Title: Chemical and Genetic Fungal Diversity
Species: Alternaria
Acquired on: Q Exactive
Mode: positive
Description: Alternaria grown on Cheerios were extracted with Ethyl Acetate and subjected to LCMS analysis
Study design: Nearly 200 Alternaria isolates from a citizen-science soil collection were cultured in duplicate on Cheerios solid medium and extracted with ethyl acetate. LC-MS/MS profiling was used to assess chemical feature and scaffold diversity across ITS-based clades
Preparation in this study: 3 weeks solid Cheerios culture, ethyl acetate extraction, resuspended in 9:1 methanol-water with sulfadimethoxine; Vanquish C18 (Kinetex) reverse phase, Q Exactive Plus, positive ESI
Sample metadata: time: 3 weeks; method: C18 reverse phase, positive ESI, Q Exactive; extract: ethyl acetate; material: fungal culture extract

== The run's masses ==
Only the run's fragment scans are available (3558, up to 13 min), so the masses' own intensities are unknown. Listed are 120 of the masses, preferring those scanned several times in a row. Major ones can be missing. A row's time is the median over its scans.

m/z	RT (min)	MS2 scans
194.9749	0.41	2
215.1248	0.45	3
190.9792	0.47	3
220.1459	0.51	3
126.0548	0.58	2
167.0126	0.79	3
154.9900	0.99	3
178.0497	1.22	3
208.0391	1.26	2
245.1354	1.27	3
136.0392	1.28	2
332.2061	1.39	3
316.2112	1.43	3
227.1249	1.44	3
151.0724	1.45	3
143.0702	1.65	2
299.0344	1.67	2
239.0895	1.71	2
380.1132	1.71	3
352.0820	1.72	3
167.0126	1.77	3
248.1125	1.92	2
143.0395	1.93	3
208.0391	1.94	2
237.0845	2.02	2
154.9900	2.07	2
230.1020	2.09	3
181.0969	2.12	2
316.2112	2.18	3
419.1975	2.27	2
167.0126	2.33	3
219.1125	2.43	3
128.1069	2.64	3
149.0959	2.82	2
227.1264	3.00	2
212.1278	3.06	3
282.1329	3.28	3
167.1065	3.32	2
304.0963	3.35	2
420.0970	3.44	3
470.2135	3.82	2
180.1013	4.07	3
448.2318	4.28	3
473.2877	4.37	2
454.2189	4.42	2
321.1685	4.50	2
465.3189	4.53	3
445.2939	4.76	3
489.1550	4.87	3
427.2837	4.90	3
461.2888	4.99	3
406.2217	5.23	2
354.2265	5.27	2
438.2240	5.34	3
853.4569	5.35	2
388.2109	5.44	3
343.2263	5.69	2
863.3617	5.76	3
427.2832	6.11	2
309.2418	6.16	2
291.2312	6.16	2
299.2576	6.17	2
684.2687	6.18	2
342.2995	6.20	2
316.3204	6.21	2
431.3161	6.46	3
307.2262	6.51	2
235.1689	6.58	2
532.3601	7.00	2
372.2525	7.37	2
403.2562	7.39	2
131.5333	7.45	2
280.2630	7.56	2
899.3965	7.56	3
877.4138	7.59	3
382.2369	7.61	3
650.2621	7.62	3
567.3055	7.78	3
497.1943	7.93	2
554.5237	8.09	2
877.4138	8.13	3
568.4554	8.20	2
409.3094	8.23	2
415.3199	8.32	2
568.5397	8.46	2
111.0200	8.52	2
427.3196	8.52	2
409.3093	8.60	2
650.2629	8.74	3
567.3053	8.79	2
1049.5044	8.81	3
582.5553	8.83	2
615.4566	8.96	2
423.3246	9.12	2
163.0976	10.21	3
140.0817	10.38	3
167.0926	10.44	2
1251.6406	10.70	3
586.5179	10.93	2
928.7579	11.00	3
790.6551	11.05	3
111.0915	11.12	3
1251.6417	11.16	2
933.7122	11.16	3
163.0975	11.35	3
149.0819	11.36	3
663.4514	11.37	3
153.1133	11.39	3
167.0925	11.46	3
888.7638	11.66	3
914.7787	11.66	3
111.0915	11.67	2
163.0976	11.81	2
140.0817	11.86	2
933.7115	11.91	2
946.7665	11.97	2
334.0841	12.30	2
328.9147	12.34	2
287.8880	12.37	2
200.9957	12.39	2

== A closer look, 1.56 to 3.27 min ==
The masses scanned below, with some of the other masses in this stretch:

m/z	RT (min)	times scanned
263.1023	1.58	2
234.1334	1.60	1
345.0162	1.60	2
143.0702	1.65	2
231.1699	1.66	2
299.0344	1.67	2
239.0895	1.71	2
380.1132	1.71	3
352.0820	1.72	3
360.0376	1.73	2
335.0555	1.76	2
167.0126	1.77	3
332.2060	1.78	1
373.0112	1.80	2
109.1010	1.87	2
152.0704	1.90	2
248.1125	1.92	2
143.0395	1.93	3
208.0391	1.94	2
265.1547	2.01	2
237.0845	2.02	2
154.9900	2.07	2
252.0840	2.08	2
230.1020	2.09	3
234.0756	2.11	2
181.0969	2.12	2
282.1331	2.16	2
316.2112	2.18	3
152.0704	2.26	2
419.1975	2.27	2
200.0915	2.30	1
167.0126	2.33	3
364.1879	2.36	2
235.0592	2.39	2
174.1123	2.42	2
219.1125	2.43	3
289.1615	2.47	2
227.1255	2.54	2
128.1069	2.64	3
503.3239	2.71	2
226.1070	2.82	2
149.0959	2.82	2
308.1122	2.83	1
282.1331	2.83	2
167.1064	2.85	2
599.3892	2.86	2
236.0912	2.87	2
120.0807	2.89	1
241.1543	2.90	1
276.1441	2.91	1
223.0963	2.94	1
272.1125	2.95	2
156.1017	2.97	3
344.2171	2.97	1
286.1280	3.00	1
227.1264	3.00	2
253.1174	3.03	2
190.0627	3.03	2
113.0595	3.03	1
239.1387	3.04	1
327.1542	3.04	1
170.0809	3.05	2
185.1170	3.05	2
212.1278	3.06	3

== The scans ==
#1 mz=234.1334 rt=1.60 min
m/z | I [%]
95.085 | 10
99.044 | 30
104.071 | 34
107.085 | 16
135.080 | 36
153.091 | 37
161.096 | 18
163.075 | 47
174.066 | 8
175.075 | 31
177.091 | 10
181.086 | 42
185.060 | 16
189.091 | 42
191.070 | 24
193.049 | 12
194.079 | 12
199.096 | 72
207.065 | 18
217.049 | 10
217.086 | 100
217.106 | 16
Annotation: The ion is C10H20NO5+.
Assigned peaks: 95.085 C7H11+; 99.044 C5H7O2+; 107.085 C8H11+; 135.080 C9H11O+; 153.091 C9H13O2+; 163.075 C10H11O2+; 181.086 C10H13O3+ (loss of 2 H2O + NH3); 199.096 C10H15O4+ (loss of H2O + NH3)

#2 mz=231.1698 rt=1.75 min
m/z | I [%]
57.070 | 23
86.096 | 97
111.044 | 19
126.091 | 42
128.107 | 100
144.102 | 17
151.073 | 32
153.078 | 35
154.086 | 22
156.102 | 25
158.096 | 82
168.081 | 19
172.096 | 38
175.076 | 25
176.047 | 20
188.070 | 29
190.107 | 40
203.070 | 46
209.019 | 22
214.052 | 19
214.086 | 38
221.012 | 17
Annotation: Best ion formula, uncertain: C11H23N2O3+.
Assigned peaks: 57.070 C4H9+; 86.096 C5H12N+; 111.044 C6H7O2+; 126.091 C7H12NO+; 128.107 C7H14NO+; 144.102 C7H14NO2+ (loss of C4H9NO); 153.078 C8H11NO2+•; 154.086 C8H12NO2+; 156.102 C8H14NO2+ (loss of C3H9NO); 172.096 C8H14NO3+ (loss of C3H9N)

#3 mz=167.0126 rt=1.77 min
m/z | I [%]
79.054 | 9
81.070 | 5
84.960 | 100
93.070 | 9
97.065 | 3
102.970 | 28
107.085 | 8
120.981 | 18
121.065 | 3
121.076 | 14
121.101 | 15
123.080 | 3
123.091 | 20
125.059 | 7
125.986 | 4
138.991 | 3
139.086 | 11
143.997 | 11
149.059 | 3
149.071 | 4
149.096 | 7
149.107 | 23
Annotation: Reads as calcium adduct ion (CaC5H7N2O2+). This scan alone may not settle the call.

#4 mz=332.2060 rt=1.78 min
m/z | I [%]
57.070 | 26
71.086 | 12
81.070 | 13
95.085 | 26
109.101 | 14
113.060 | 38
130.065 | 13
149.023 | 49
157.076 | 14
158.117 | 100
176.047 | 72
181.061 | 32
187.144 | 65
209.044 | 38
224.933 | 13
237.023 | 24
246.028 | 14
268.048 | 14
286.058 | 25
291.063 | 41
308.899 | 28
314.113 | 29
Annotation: Reads as metal adduct ion.

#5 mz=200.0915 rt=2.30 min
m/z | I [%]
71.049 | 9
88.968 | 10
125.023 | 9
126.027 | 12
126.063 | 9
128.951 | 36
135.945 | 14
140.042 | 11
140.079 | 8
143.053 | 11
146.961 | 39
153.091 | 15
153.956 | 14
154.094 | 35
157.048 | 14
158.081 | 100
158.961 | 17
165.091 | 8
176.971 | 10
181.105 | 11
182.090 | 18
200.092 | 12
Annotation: Best ion formula, uncertain: C9H14NO4+. This ion alone may not settle the call.

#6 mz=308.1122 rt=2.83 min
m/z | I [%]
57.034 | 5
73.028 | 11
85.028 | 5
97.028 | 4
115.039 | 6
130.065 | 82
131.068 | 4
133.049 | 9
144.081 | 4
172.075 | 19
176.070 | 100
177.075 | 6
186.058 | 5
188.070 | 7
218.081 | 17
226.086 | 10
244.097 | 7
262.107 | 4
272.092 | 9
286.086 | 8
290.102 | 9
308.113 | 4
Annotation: C15H18NO6+; most likely C15H17NO6 as [M+H]+. No structure assigned. Class: Nucleoside and nucleotide analogues.
Assigned peaks: 57.034 C3H5O+; 73.028 C3H5O2+; 85.028 C4H5O2+; 97.028 C5H5O2+; 115.039 C5H7O3+; 130.065 C9H8N+; 133.049 C5H9O4+; 172.075 C11H10NO+; 176.070 C10H10NO2+; 188.070 C11H10NO2+; 218.081 C12H12NO3+ (loss of C3H6O3); 226.086 C14H12NO2+; 244.097 C14H14NO3+ (loss of CH2O2 + H2O); 262.107 C14H16NO4+ (loss of CH2O2); 272.092 C15H14NO4+ (loss of 2 H2O); 290.102 C15H16NO5+ (loss of H2O); 308.113 C15H18NO6+ precursor

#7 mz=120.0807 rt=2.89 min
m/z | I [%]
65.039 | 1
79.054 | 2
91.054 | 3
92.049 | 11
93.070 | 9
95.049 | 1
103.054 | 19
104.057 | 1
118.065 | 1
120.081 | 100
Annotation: The ion is C8H10N+.
Assigned peaks: 65.039 C5H5+ (loss of C3H5N); 79.054 C6H7+ (loss of C2H3N); 91.054 C7H7+ (loss of CH3N); 92.049 C6H6N+ (loss of C2H4); 93.070 C7H9+ (loss of HCN); 103.054 C8H7+ (loss of NH3); 120.081 C8H10N+ precursor

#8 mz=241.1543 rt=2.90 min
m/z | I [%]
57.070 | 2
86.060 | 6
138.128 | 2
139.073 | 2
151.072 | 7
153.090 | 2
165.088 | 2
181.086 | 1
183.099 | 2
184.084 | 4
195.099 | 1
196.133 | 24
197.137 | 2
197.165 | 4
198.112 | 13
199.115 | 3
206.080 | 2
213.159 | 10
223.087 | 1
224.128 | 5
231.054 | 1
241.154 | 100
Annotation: Best ion formula, uncertain: C12H21N2O3+.
Assigned peaks: 57.070 C4H9+; 86.060 C4H8NO+; 138.128 C9H16N+; 153.090 C9H13O2+ (loss of C3H8N2O); 181.086 C10H13O3+ (loss of C2H8N2); 184.084 C8H12N2O3+•; 196.133 C11H18NO2+ (loss of CH3NO); 197.165 C11H21N2O+ (loss of CO2); 198.112 C10H16NO3+ (loss of C2H5N); 213.159 C11H21N2O2+ (loss of CO); 224.128 C12H18NO3+ (loss of NH3); 241.154 C12H21N2O3+ precursor

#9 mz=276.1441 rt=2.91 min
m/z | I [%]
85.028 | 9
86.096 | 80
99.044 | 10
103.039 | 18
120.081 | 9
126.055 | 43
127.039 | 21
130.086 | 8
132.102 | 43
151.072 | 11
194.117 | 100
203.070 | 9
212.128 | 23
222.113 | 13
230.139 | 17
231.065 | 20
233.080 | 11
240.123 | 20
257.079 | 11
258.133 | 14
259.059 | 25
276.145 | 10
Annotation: C12H22NO6+; most likely C12H21NO6 as [M+H]+. No structure assigned. Class: Carboxylic acids and derivatives.
Structure candidates for C12H21NO6 [M+H]+, most likely first: 17% CCC(C)C(NC(=O)CC(C)(O)CC(=O)O)C(=O)O (in silico); 83% other
Assigned peaks: 85.028 C4H5O2+; 86.096 C5H12N+; 99.044 C5H7O2+; 103.039 C4H7O3+; 120.081 C8H10N+; 126.055 C6H8NO2+; 127.039 C6H7O3+; 130.086 C6H12NO2+; 132.102 C6H14NO2+; 194.117 C11H16NO2+; 212.128 C11H18NO3+ (loss of CH2O2 + H2O); 222.113 C12H16NO3+ (loss of 3 H2O); 230.139 C11H20NO4+ (loss of CH2O2); 240.123 C12H18NO4+ (loss of 2 H2O); 258.133 C12H20NO5+ (loss of H2O); 276.145 C12H22NO6+ precursor

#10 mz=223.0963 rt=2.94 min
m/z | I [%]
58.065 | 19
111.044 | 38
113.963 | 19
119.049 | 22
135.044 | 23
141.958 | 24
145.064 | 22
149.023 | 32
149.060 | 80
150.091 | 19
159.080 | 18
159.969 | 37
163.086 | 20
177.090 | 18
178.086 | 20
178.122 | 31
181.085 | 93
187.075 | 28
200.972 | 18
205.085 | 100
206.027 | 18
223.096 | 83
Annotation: C12H15O4+; most likely C12H14O4 as [M+H]+. No structure assigned.
Assigned peaks: 111.044 C6H7O2+; 119.049 C8H7O+; 135.044 C8H7O2+ (loss of C4H8O2); 145.064 C10H9O+ (loss of C2H6O3); 149.023 C8H5O3+ (loss of C4H10O); 149.060 C9H9O2+ (loss of C3H6O2); 159.080 C11H11O+ (loss of CH2O2 + H2O); 181.085 C10H13O3+ (loss of C2H2O); 187.075 C12H11O2+ (loss of 2 H2O); 205.085 C12H13O3+ (loss of H2O); 223.096 C12H15O4+ precursor

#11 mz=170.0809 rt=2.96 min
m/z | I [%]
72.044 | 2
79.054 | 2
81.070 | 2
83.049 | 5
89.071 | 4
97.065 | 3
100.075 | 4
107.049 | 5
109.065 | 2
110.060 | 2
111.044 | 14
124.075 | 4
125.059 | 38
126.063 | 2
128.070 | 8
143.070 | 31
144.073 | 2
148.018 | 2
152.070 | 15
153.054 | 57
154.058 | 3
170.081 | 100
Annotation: The ion is C8H12NO3+.
Assigned peaks: 83.049 C5H7O+ (loss of C3H5NO2); 97.065 C6H9O+ (loss of C2H3NO2); 100.075 C5H10NO+ (loss of C3H2O2); 107.049 C7H7O+ (loss of CH5NO2); 111.044 C6H7O2+ (loss of C2H5NO); 124.075 C7H10NO+ (loss of CH2O2); 125.059 C7H9O2+ (loss of CH3NO); 128.070 C6H10NO2+ (loss of C2H2O); 143.070 C7H11O3+ (loss of HCN); 152.070 C8H10NO2+ (loss of H2O); 153.054 C8H9O3+ (loss of NH3); 170.081 C8H12NO3+ precursor

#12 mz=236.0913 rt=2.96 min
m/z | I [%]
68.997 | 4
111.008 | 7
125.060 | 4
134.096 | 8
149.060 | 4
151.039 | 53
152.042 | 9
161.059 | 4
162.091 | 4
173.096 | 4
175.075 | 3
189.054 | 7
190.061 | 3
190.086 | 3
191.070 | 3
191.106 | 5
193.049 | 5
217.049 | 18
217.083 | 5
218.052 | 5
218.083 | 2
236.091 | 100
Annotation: The ion is C12H14NO4+.
Assigned peaks: 68.997 C3HO2+; 111.008 C5H3O3+; 125.060 C7H9O2+; 134.096 C9H12N+; 149.060 C9H9O2+ (loss of C3H5NO2); 151.039 C8H7O3+ (loss of C4H7NO); 161.059 C10H9O2+ (loss of C2H5NO2); 162.091 C10H12NO+ (loss of C2H2O3); 175.075 C11H11O2+ (loss of CH3NO2); 189.054 C11H9O3+ (loss of CH5NO); 190.086 C11H12NO2+ (loss of CH2O2); 191.070 C11H11O3+ (loss of CH3NO); 193.049 C10H9O4+ (loss of C2H5N); 236.091 C12H14NO4+ precursor

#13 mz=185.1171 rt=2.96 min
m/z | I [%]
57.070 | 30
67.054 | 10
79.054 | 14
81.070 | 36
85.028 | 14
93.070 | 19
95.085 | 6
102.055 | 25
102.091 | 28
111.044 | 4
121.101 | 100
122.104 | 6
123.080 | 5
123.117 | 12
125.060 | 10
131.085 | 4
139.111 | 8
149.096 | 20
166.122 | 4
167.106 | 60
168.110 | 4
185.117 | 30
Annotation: C10H17O3+; most likely C10H16O3 as [M+H]+. No structure assigned.
Assigned peaks: 57.070 C4H9+; 67.054 C5H7+; 79.054 C6H7+; 81.070 C6H9+; 85.028 C4H5O2+; 93.070 C7H9+ (loss of C3H8O3); 95.085 C7H11+ (loss of C3H6O3); 111.044 C6H7O2+ (loss of C4H10O); 121.101 C9H13+ (loss of CH2O2 + H2O); 123.080 C8H11O+ (loss of C2H6O2); 123.117 C9H15+ (loss of CH2O3); 125.060 C7H9O2+ (loss of C3H8O); 131.085 C10H11+ (loss of 3 H2O); 139.111 C9H15O+ (loss of CH2O2); 149.096 C10H13O+ (loss of 2 H2O); 167.106 C10H15O2+ (loss of H2O); 185.117 C10H17O3+ precursor

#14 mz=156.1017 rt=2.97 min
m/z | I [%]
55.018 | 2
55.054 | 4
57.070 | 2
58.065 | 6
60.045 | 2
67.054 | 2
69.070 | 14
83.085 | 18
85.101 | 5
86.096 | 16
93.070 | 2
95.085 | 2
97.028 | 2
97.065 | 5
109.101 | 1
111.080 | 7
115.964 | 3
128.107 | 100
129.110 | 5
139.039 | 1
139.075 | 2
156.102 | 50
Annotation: The ion is C8H14NO2+.
Assigned peaks: 58.065 C3H8N+ (loss of C5H6O2); 69.070 C5H9+ (loss of C3H5NO2); 83.085 C6H11+ (loss of C2H3NO2); 85.101 C6H13+ (loss of C2HNO2); 86.096 C5H12N+ (loss of C3H2O2); 97.065 C6H9O+ (loss of C2H5NO); 111.080 C7H11O+ (loss of CH3NO); 128.107 C7H14NO+ (loss of CO); 156.102 C8H14NO2+ precursor

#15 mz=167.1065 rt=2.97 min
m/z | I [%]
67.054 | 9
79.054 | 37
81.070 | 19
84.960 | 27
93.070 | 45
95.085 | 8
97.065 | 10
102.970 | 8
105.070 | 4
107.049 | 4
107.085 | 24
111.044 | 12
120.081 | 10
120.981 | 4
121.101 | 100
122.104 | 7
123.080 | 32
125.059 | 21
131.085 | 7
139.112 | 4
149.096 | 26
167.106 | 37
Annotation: Level 4: C10H15O2+.
Assigned peaks: 67.054 C5H7+; 79.054 C6H7+ (loss of C4H8O2); 81.070 C6H9+ (loss of C4H6O2); 93.070 C7H9+ (loss of C3H6O2); 95.085 C7H11+ (loss of C3H4O2); 97.065 C6H9O+ (loss of C4H6O); 105.070 C8H9+ (loss of C2H6O2); 107.049 C7H7O+ (loss of C3H8O); 107.085 C8H11+ (loss of C2H4O2); 111.044 C6H7O2+ (loss of C4H8); 121.101 C9H13+ (loss of CH2O2); 123.080 C8H11O+ (loss of C2H4O); 125.059 C7H9O2+ (loss of C3H6); 131.085 C10H11+ (loss of 2 H2O); 139.112 C9H15O+ (loss of CO); 149.096 C10H13O+ (loss of H2O); 167.106 C10H15O2+ precursor

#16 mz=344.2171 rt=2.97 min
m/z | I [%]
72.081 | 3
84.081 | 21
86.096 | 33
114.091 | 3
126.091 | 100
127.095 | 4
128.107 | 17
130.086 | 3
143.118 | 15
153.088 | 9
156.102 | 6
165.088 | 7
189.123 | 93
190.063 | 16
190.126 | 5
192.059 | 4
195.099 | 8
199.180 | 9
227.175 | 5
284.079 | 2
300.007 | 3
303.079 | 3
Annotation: C16H30N3O5+; most likely C16H29N3O5 as [M+H]+. No structure assigned. Class: Carboxylic acids and derivatives.
Structure candidates for C16H29N3O5 [M+H]+, most likely first: 15% CC(=O)NCCCCC(NC(=O)C(CC(C)C)NC(C)=O)C(=O)O (in silico); 4% CCC(C)C(NC(C)=O)C(=O)NC(CCCCNC(C)=O)C(=O)O (in silico); 81% other
Assigned peaks: 84.081 C5H10N+; 86.096 C5H12N+; 126.091 C7H12NO+; 128.107 C7H14NO+; 143.118 C7H15N2O+; 156.102 C8H14NO2+; 189.123 C8H17N2O3+; 199.180 C11H23N2O+; 227.175 C12H23N2O2+

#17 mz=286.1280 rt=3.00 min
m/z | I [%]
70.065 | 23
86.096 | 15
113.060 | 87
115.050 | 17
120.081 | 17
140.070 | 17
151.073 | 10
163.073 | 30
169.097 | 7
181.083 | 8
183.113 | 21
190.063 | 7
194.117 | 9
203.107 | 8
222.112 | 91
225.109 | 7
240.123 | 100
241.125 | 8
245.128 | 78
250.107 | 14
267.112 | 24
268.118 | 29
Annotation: C13H20NO6+; most likely C13H19NO6 as [M+H]+. No structure assigned. Class: Carboxylic acids and derivatives.
Assigned peaks: 70.065 C4H8N+; 86.096 C5H12N+; 113.060 C6H9O2+; 120.081 C8H10N+; 140.070 C7H10NO2+; 194.117 C11H16NO2+ (loss of C2H4O4); 222.112 C12H16NO3+ (loss of CH2O2 + H2O); 240.123 C12H18NO4+ (loss of CH2O2); 250.107 C13H16NO4+ (loss of 2 H2O); 268.118 C13H18NO5+ (loss of H2O)

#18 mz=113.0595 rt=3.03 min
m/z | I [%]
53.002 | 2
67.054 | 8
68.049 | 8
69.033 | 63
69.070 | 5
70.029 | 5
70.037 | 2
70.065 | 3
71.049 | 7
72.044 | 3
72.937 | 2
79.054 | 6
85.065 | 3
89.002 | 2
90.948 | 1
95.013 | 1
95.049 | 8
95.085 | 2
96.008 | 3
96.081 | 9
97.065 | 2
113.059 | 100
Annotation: The ion is C6H9O2+.
Structure candidates for C6H10O3 [M+H-H2O]+, most likely first: 14% (Hydroxyethyl)methacrylate, C=C(C)C(=O)OCCO; 86% other
Assigned peaks: 67.054 C5H7+ (loss of CH2O2); 69.033 C4H5O+ (loss of C2H4O); 69.070 C5H9+ (loss of CO2); 71.049 C4H7O+ (loss of C2H2O); 85.065 C5H9O+ (loss of CO); 95.049 C6H7O+ (loss of H2O); 113.059 C6H9O2+ precursor

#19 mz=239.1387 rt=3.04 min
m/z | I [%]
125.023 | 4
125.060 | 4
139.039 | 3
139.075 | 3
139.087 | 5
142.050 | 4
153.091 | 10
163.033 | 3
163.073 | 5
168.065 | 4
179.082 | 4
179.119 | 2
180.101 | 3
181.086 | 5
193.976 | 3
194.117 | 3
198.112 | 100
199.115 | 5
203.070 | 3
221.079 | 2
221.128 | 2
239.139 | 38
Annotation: Best ion formula, uncertain: C12H19N2O3+.
Assigned peaks: 139.087 C7H11N2O+; 153.091 C9H13O2+ (loss of C3H6N2O); 168.065 C8H10NO3+ (loss of C4H9N); 181.086 C10H13O3+ (loss of C2H6N2); 198.112 C10H16NO3+ (loss of C2H3N); 239.139 C12H19N2O3+ precursor

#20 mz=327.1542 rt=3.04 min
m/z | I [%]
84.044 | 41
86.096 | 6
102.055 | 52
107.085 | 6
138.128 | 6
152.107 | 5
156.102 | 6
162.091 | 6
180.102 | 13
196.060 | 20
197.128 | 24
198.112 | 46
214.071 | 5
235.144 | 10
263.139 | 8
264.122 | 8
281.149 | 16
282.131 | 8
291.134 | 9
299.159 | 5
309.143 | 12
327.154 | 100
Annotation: The ion is C15H23N2O6+.
Assigned peaks: 84.044 C4H6NO+; 86.096 C5H12N+; 102.055 C4H8NO2+; 107.085 C8H11+; 138.128 C9H16N+; 152.107 C9H14NO+; 156.102 C8H14NO2+; 162.091 C10H12NO+; 180.102 C10H14NO2+; 196.060 C9H10NO4+; 197.128 C10H17N2O2+; 198.112 C10H16NO3+; 214.071 C9H12NO5+; 235.144 C13H19N2O2+ (loss of C2H4O4); 263.139 C14H19N2O3+ (loss of CH2O2 + H2O); 264.122 C14H18NO4+ (loss of CH5NO2); 281.149 C14H21N2O4+ (loss of CH2O2); 291.134 C15H19N2O4+ (loss of 2 H2O); 299.159 C14H23N2O5+ (loss of CO); 309.143 C15H21N2O5+ (loss of H2O); 327.154 C15H23N2O6+ precursor

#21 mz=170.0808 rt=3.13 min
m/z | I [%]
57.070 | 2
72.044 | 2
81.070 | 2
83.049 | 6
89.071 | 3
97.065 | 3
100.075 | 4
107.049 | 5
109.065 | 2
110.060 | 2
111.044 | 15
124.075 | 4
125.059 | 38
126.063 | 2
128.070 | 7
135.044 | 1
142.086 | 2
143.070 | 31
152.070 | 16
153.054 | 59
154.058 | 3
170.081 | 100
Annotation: The ion is C8H12NO3+.
Assigned peaks: 83.049 C5H7O+ (loss of C3H5NO2); 97.065 C6H9O+ (loss of C2H3NO2); 100.075 C5H10NO+ (loss of C3H2O2); 107.049 C7H7O+ (loss of CH5NO2); 111.044 C6H7O2+ (loss of C2H5NO); 124.075 C7H10NO+ (loss of CH2O2); 125.059 C7H9O2+ (loss of CH3NO); 128.070 C6H10NO2+ (loss of C2H2O); 143.070 C7H11O3+ (loss of HCN); 152.070 C8H10NO2+ (loss of H2O); 153.054 C8H9O3+ (loss of NH3); 170.081 C8H12NO3+ precursor

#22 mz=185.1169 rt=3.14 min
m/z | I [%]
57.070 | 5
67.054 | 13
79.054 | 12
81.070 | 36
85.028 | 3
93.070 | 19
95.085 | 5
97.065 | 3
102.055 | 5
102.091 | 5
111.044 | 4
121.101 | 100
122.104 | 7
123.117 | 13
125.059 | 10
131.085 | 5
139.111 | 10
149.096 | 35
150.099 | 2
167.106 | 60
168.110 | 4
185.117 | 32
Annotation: C10H17O3+; most likely C10H16O3 as [M+H]+. No structure assigned.
Assigned peaks: 57.070 C4H9+; 67.054 C5H7+; 79.054 C6H7+; 81.070 C6H9+; 93.070 C7H9+ (loss of C3H8O3); 95.085 C7H11+ (loss of C3H6O3); 111.044 C6H7O2+ (loss of C4H10O); 121.101 C9H13+ (loss of CH2O2 + H2O); 123.117 C9H15+ (loss of CH2O3); 125.059 C7H9O2+ (loss of C3H8O); 131.085 C10H11+ (loss of 3 H2O); 139.111 C9H15O+ (loss of CH2O2); 149.096 C10H13O+ (loss of 2 H2O); 167.106 C10H15O2+ (loss of H2O); 185.117 C10H17O3+ precursor

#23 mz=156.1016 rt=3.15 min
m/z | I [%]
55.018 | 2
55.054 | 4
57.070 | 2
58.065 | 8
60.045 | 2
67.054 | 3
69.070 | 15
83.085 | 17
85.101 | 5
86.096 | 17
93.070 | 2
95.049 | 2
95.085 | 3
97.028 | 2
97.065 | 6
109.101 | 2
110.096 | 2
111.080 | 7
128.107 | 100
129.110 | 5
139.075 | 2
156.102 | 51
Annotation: The ion is C8H14NO2+.
Assigned peaks: 55.054 C4H7+; 58.065 C3H8N+ (loss of C5H6O2); 69.070 C5H9+ (loss of C3H5NO2); 83.085 C6H11+ (loss of C2H3NO2); 85.101 C6H13+ (loss of C2HNO2); 86.096 C5H12N+ (loss of C3H2O2); 97.065 C6H9O+ (loss of C2H5NO); 111.080 C7H11O+ (loss of CH3NO); 128.107 C7H14NO+ (loss of CO); 156.102 C8H14NO2+ precursor

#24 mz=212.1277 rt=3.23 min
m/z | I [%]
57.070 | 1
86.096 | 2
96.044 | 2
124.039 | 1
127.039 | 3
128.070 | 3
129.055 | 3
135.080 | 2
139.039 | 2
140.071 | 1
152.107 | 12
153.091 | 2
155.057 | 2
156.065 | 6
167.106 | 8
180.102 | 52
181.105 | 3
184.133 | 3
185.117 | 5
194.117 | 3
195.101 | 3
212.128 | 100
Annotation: The ion is C11H18NO3+.
Assigned peaks: 127.039 C6H7O3+ (loss of C5H11N); 128.070 C6H10NO2+ (loss of C5H8O); 129.055 C6H9O3+ (loss of C5H9N); 139.039 C7H7O3+ (loss of C4H11N); 152.107 C9H14NO+ (loss of C2H4O2); 156.065 C7H10NO3+ (loss of C4H8); 167.106 C10H15O2+ (loss of CH3NO); 180.102 C10H14NO2+ (loss of CH4O); 184.133 C10H18NO2+ (loss of CO); 185.117 C10H17O3+ (loss of HCN); 194.117 C11H16NO2+ (loss of H2O); 195.101 C11H15O3+ (loss of NH3); 212.128 C11H18NO3+ precursor

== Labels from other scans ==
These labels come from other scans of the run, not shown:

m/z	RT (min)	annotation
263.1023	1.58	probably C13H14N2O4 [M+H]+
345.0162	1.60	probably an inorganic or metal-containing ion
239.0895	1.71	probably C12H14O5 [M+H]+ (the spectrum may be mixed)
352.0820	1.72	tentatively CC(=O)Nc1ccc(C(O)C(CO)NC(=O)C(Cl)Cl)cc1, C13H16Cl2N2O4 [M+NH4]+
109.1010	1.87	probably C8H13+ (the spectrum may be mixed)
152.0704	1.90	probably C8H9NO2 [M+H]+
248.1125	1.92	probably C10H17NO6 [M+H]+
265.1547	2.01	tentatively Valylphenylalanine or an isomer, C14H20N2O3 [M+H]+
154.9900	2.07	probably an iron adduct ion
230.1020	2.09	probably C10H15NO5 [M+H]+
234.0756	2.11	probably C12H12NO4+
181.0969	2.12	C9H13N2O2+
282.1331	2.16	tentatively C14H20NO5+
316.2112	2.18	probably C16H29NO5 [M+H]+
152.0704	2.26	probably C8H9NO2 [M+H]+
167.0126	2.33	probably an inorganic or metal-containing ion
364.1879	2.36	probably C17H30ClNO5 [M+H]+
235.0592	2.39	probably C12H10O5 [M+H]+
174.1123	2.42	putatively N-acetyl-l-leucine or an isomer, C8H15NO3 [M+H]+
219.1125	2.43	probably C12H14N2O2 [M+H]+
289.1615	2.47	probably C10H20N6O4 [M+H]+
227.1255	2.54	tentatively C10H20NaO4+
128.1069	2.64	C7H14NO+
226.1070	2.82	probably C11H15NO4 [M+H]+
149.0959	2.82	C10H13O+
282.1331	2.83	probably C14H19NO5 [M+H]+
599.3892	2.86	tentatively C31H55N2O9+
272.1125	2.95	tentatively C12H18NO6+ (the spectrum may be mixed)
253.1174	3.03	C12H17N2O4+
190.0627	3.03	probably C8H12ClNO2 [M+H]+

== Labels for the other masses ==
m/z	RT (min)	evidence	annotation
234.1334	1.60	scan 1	C10H20NO5+
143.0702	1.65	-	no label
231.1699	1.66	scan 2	tentatively C11H23N2O3+
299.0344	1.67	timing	probably [M+H-2H2O]+ of the molecule that gives 352.0820 (tentatively CC(=O)Nc1ccc(C(O)C(CO)NC(=O)C(Cl)Cl)cc1)
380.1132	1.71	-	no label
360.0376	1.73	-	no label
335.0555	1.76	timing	probably [M+H]+ of the molecule that gives 352.0820 (tentatively CC(=O)Nc1ccc(C(O)C(CO)NC(=O)C(Cl)Cl)cc1)
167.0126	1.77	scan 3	probably a calcium adduct ion
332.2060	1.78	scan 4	probably a metal adduct ion
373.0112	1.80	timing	probably [M+K]+ of the molecule that gives 352.0820 (tentatively CC(=O)Nc1ccc(C(O)C(CO)NC(=O)C(Cl)Cl)cc1)
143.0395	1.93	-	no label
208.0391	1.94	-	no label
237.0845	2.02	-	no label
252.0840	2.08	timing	probably [M+Na]+ of the molecule that gives 230.1020 (C10H15NO5)
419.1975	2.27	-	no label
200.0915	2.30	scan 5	tentatively C9H14NO4+
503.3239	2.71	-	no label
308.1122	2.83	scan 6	probably C15H17NO6 [M+H]+
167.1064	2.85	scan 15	C10H15O2+
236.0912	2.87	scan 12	C12H14NO4+
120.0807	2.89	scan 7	C8H10N+
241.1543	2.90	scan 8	tentatively C12H21N2O3+
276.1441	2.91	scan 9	probably C12H21NO6 [M+H]+
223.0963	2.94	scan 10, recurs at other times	probably C12H14O4 [M+H]+ (perhaps background, or a peak's tail)
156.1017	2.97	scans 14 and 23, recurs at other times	C8H14NO2+ (perhaps background, or a peak's tail)
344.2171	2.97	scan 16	probably C16H29N3O5 [M+H]+
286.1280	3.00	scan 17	probably C13H19NO6 [M+H]+
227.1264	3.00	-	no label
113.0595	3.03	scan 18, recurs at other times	C6H9O2+ (perhaps background, or a peak's tail)
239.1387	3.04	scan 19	tentatively C12H19N2O3+
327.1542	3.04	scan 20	C15H23N2O6+
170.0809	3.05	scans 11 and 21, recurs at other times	C8H12NO3+ (perhaps background, or a peak's tail)
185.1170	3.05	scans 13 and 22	probably C10H16O3 [M+H]+
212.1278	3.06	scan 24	C11H18NO3+

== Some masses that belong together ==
- At 1.72 min, 4 masses probably come from one molecule, tentatively CC(=O)Nc1ccc(C(O)C(CO)NC(=O)C(Cl)Cl)cc1 (C13H16Cl2N2O4): 352.0820 [M+NH4]+, 335.0555 [M+H]+, 373.0112 [M+K]+ and 299.0344 [M+H-2H2O]+.
- At 2.09 min, 2 masses probably come from one molecule, C10H15NO5: 230.1020 [M+H]+ and 252.0840 [M+Na]+.